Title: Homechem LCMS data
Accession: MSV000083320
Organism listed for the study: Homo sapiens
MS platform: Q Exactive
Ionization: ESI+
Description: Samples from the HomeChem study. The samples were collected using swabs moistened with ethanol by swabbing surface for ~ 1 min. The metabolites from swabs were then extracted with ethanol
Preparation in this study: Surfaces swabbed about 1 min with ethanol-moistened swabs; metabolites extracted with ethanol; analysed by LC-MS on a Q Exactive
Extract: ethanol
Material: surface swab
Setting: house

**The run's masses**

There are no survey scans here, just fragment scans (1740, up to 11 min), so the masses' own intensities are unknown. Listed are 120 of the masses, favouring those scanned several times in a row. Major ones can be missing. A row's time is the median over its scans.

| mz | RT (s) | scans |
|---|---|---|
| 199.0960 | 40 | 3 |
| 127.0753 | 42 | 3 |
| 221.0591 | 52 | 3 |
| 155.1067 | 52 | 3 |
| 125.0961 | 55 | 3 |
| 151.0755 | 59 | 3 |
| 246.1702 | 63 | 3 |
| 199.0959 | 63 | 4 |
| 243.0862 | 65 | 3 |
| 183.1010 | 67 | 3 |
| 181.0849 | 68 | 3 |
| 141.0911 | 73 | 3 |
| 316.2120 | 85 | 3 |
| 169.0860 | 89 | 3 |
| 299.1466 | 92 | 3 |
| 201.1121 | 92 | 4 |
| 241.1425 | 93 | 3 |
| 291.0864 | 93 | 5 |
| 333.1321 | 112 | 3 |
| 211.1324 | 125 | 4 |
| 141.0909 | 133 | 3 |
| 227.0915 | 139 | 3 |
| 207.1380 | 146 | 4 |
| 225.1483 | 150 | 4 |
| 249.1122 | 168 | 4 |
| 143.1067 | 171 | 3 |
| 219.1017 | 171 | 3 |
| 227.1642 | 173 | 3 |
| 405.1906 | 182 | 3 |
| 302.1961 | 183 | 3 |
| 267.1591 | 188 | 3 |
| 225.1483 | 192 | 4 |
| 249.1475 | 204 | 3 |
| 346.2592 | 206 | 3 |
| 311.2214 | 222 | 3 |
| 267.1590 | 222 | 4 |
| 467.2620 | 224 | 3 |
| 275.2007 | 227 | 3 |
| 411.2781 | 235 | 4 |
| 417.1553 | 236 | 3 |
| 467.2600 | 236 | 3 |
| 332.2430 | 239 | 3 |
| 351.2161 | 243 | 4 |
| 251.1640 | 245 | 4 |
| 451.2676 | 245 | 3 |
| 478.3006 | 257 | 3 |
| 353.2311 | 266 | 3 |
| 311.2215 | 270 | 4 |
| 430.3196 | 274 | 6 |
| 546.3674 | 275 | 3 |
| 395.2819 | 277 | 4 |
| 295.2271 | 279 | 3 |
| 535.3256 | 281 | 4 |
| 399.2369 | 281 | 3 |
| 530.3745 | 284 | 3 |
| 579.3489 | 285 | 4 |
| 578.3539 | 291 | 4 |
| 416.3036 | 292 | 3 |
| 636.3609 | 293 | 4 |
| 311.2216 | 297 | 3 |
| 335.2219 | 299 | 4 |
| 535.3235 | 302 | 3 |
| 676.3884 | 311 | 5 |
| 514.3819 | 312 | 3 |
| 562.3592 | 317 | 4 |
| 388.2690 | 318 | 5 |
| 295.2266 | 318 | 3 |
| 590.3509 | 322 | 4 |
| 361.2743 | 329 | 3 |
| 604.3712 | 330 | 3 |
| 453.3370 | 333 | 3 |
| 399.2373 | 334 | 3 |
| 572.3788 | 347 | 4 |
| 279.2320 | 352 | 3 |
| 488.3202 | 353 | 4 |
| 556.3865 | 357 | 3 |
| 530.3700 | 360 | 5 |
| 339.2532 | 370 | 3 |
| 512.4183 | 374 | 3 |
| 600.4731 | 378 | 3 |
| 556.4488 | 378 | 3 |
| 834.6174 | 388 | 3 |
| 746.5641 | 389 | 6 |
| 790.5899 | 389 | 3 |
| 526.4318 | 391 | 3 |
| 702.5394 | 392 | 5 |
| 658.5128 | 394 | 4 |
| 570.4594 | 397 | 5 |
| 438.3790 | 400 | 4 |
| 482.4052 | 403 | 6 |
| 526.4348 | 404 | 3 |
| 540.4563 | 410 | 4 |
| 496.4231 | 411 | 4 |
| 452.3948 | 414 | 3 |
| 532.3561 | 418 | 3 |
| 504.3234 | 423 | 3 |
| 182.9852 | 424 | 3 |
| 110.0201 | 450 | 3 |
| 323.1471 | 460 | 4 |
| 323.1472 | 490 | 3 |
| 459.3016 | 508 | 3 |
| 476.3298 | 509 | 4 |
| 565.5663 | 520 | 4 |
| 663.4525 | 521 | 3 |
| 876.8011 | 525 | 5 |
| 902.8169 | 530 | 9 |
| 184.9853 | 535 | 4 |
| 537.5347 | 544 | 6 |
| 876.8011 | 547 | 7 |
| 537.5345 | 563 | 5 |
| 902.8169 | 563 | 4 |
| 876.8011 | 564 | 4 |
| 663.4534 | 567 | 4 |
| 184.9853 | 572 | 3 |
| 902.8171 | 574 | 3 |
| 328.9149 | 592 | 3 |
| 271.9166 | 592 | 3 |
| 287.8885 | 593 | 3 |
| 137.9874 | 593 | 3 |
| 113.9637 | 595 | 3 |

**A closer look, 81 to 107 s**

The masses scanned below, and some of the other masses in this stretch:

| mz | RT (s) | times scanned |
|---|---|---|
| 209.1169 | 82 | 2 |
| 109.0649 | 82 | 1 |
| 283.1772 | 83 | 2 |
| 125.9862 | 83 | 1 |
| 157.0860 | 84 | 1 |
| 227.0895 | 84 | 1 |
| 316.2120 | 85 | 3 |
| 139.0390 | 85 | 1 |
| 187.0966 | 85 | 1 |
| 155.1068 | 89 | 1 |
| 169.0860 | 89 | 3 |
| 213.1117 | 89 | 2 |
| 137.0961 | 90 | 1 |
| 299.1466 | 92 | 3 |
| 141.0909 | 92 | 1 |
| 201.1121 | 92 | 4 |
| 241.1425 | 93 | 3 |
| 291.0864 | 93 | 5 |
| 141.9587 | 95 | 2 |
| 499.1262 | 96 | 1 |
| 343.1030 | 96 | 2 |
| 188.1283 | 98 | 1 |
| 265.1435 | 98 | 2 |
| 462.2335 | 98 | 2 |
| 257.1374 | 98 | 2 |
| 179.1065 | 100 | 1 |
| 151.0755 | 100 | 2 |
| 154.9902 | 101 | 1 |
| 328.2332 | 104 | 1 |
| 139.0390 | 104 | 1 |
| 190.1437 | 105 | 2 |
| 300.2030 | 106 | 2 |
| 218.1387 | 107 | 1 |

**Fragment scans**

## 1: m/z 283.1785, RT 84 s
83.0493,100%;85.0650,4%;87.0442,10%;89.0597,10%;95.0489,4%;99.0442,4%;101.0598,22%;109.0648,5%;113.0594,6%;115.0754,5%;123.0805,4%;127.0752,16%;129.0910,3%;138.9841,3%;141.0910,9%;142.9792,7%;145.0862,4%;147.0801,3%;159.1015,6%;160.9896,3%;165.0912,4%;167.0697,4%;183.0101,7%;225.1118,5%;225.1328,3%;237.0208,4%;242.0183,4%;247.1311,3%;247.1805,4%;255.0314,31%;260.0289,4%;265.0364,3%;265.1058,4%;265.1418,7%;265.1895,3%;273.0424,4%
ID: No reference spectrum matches. Formula: undetermined. Low-mass fragments fit 109.0648 C7H9O+, 89.0597 C4H9O2+, 83.0493 C5H7O+.

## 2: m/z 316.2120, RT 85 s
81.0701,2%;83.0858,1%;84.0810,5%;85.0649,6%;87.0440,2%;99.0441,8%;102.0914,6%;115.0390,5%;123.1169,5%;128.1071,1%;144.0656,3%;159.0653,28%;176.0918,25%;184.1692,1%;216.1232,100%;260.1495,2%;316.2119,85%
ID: [M+H]+ of C16H29NO5; best candidate, uncertain: COC(=O)CCC(=O)OCCN1C(C)(C)CC(O)CC1(C)C. Confidence 0.66.
Ranked candidates for C16H29NO5 [M+H]+: COC(=O)CCC(=O)OCCN1C(C)(C)CC(O)CC1(C)C: 0.66; C=C(CC(=O)OC)OOCCN1C(C)(C)CC(O)CC1(C)C: 0.06; COC(=O)CCC(=O)OCCN1C(C)(C)CCC(O)C1(C)C: 0.03; other: 0.25

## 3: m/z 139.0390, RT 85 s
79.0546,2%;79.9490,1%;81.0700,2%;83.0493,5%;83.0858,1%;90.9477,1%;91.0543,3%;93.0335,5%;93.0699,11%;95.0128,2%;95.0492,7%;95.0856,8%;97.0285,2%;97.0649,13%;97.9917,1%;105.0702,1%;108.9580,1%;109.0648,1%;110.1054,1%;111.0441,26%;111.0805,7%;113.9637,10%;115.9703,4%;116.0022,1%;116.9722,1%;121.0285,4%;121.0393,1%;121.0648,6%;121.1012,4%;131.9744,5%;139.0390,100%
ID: Composition C7H7O3+; not identified further.

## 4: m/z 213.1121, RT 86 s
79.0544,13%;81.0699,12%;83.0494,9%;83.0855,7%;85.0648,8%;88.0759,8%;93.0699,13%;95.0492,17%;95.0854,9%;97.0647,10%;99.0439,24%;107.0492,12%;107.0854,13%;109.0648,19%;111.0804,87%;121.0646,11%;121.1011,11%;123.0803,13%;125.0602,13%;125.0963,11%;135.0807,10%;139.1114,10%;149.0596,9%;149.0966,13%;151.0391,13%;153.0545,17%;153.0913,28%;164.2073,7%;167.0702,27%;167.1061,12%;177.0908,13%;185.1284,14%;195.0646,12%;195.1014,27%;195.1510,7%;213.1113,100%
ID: Composition C11H17O4+; not identified further. This scan alone may not settle the call. Confidence 0.97.

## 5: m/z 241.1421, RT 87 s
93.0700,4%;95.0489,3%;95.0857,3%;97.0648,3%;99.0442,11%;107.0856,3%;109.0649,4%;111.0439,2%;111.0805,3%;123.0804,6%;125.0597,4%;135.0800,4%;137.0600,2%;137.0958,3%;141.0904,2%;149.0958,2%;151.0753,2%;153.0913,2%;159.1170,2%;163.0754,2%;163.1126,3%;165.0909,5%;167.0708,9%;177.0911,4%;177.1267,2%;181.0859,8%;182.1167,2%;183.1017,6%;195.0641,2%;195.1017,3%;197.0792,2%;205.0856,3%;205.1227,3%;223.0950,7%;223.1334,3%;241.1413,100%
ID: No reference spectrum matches. Formula: undetermined. Losses from the precursor: CH2O2 + H2O to 177.1267. Low-mass fragments fit 167.0708 C9H11O3+, 125.0597 C7H9O2+, 109.0649 C7H9O+, 99.0442 C5H7O2+, 93.0700 C7H9+.

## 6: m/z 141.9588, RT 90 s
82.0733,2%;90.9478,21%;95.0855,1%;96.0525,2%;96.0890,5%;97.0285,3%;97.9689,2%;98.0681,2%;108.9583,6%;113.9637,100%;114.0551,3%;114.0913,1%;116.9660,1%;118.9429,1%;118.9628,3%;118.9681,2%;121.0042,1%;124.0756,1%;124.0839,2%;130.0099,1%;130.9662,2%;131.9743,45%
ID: Reads as inorganic or metal-containing ion. Confidence 0.80.

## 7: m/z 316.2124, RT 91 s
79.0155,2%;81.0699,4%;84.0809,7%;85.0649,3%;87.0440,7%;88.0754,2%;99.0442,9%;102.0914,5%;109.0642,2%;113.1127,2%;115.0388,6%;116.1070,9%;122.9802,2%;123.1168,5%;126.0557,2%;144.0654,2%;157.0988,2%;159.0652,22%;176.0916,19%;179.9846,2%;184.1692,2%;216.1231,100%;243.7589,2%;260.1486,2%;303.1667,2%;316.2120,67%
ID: [M+H]+ of C16H29NO5; best candidate, uncertain: COC(=O)CCC(=O)OCCN1C(C)(C)CC(O)CC1(C)C. Confidence 0.65.
Ranked candidates for C16H29NO5 [M+H]+: COC(=O)CCC(=O)OCCN1C(C)(C)CC(O)CC1(C)C: 0.65; C=C(CC(=O)OC)OOCCN1C(C)(C)CC(O)CC1(C)C: 0.06; COC(=O)CCC(=O)OCCN1C(C)(C)CCC(O)C1(C)C: 0.03; other: 0.26

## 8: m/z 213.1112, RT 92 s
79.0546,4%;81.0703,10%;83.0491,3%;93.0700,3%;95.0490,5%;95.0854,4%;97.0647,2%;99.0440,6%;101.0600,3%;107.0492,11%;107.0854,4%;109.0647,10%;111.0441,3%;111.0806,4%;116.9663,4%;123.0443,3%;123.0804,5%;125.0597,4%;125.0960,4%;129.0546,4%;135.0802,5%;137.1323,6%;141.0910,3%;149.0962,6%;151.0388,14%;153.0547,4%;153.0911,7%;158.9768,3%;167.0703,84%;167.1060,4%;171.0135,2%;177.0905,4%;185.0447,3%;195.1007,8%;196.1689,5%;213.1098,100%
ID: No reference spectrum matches. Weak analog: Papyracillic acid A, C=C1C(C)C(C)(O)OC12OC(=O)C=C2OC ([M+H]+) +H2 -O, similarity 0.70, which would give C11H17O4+. Formula candidates: C11H17O4+, score 0.87. Losses from the precursor: C2H6O to 167.0703. Low-mass fragments fit 149.0962 C10H13O+, 137.1323 C10H17+, 109.0647 C7H9O+, 107.0492 C7H7O+, 81.0703 C6H9+.

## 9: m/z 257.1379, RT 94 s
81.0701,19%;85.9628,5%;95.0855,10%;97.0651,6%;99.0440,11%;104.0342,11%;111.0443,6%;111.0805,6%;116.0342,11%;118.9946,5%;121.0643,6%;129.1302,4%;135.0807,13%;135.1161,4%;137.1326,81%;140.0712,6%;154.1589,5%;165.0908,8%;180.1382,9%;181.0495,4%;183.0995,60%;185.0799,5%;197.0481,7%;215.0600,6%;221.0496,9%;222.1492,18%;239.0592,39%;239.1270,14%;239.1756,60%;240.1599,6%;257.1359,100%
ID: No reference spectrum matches. Formula: undetermined. Losses from the precursor: H2O to 239.1270, C6H10O5 to 95.0855. Low-mass fragments fit 137.1326 C10H17+, 111.0443 C6H7O2+, 99.0440 C5H7O2+, 95.0855 C7H11+, 81.0701 C6H9+.

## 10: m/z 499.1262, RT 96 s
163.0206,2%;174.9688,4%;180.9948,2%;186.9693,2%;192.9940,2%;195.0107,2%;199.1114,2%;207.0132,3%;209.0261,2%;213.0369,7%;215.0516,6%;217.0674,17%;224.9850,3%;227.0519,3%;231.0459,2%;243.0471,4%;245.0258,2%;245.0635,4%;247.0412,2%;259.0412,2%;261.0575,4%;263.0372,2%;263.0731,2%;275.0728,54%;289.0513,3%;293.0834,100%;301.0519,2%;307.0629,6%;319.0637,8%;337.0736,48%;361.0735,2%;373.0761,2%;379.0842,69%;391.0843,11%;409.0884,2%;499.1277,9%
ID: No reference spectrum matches. Formula candidates: C22H27O11S+, score 0.81. Losses from the precursor: C6H10O5 to 337.0736.

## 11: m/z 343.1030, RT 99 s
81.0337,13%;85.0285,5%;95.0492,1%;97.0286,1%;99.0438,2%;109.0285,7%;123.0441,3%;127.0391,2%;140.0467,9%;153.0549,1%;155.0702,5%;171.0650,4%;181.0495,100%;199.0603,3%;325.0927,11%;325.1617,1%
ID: Tentatively COc1cc(C(=O)OCC2OC(O)C(O)C(O)C2O)cc(OC)c1O or a related isomer (C15H20O10, [M+H-H2O]+). Confidence 0.59. Likely class: Tannins.

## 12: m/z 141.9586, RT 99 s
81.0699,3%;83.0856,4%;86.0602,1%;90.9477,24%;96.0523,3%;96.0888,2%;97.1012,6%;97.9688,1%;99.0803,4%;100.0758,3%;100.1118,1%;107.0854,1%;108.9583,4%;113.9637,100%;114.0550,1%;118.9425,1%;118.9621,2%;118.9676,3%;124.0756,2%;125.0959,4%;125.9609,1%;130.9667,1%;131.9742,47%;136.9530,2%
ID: Reads as inorganic or metal-containing ion. Confidence 0.80.

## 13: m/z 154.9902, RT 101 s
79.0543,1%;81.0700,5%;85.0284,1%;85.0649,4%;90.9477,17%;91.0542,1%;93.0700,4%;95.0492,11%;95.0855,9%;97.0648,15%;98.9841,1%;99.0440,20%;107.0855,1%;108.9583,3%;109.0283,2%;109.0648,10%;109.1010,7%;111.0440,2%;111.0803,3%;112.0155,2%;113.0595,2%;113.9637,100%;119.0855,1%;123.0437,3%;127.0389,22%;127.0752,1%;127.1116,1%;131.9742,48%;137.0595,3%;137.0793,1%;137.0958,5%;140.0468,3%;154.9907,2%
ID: Likely iron adduct ion: FeC4H7N2O+. Confidence 0.92.

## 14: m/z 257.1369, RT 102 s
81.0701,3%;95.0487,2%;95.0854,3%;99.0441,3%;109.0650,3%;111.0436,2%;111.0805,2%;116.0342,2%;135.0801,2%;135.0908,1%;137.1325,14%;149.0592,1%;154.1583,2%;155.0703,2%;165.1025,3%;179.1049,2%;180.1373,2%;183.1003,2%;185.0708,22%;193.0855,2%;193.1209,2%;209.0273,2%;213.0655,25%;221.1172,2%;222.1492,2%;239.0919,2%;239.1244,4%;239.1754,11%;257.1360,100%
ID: Ion formula probably C11H22NaO5+. This scan alone may not settle the call.

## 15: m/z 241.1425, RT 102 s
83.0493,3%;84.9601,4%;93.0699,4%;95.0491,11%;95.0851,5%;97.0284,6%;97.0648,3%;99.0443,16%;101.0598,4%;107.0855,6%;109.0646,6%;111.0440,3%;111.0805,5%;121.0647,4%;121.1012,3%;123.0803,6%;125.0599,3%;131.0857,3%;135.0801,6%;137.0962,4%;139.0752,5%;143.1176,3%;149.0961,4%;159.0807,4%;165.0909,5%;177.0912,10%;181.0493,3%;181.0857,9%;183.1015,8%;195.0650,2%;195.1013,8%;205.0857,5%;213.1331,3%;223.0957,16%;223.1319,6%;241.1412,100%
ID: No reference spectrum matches. Formula: undetermined. Losses from the precursor: H2O to 223.1319, C2H6O to 195.1013, C6H10O4 to 95.0851. Low-mass fragments fit 109.0646 C7H9O+, 107.0855 C8H11+, 99.0443 C5H7O2+, 97.0284 C5H5O2+, 95.0491 C6H7O+.

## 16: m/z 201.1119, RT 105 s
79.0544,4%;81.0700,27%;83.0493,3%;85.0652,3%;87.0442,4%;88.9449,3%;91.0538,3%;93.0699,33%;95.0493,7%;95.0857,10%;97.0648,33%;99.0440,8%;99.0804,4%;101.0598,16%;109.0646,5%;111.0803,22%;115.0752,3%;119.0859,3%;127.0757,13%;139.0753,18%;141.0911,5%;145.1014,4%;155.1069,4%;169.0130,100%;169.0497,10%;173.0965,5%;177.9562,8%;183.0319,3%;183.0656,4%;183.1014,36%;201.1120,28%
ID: Composition C10H17O4+; not identified further. This scan alone may not settle the call. Confidence 0.95.

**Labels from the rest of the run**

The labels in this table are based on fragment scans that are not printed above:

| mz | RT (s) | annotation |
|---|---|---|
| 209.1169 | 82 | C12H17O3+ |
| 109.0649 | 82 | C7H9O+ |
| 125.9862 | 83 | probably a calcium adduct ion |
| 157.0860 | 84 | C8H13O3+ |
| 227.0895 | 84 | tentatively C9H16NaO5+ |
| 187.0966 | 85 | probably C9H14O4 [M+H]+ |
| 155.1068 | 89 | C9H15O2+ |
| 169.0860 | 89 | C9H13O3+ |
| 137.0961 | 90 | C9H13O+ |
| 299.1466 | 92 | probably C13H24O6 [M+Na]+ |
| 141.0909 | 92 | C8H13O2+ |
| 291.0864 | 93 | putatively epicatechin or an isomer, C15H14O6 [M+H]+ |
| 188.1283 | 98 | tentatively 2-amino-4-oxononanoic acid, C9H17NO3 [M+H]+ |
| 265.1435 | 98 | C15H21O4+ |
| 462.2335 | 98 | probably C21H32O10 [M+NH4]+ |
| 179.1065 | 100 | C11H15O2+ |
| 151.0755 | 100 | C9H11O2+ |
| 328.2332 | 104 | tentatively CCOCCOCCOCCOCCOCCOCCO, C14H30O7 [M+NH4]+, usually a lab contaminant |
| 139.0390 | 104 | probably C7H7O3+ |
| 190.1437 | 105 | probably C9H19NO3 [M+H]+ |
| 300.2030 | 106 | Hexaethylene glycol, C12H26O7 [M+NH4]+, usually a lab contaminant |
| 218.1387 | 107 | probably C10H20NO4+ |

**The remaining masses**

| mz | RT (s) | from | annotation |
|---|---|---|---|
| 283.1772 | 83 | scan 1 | no label |
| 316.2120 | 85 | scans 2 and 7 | tentatively COC(=O)CCC(=O)OCCN1C(C)(C)CC(O)CC1(C)C, C16H29NO5 [M+H]+, usually a lab contaminant |
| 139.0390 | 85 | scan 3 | probably C7H7O3+ |
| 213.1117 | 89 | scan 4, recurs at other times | probably C11H17O4+ (perhaps background, or a peak's tail) |
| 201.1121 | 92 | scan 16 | probably C10H17O4+ |
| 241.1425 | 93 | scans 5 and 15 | no label |
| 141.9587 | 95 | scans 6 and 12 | probably an inorganic or metal-containing ion |
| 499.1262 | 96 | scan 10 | no label |
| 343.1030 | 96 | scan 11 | tentatively COc1cc(C(=O)OCC2OC(O)C(O)C(O)C2O)cc(OC)c1O or an isomer, C15H20O10 [M+H-H2O]+ |
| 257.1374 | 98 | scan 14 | tentatively C11H22NaO5+ |
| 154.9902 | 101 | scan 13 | probably an iron adduct ion |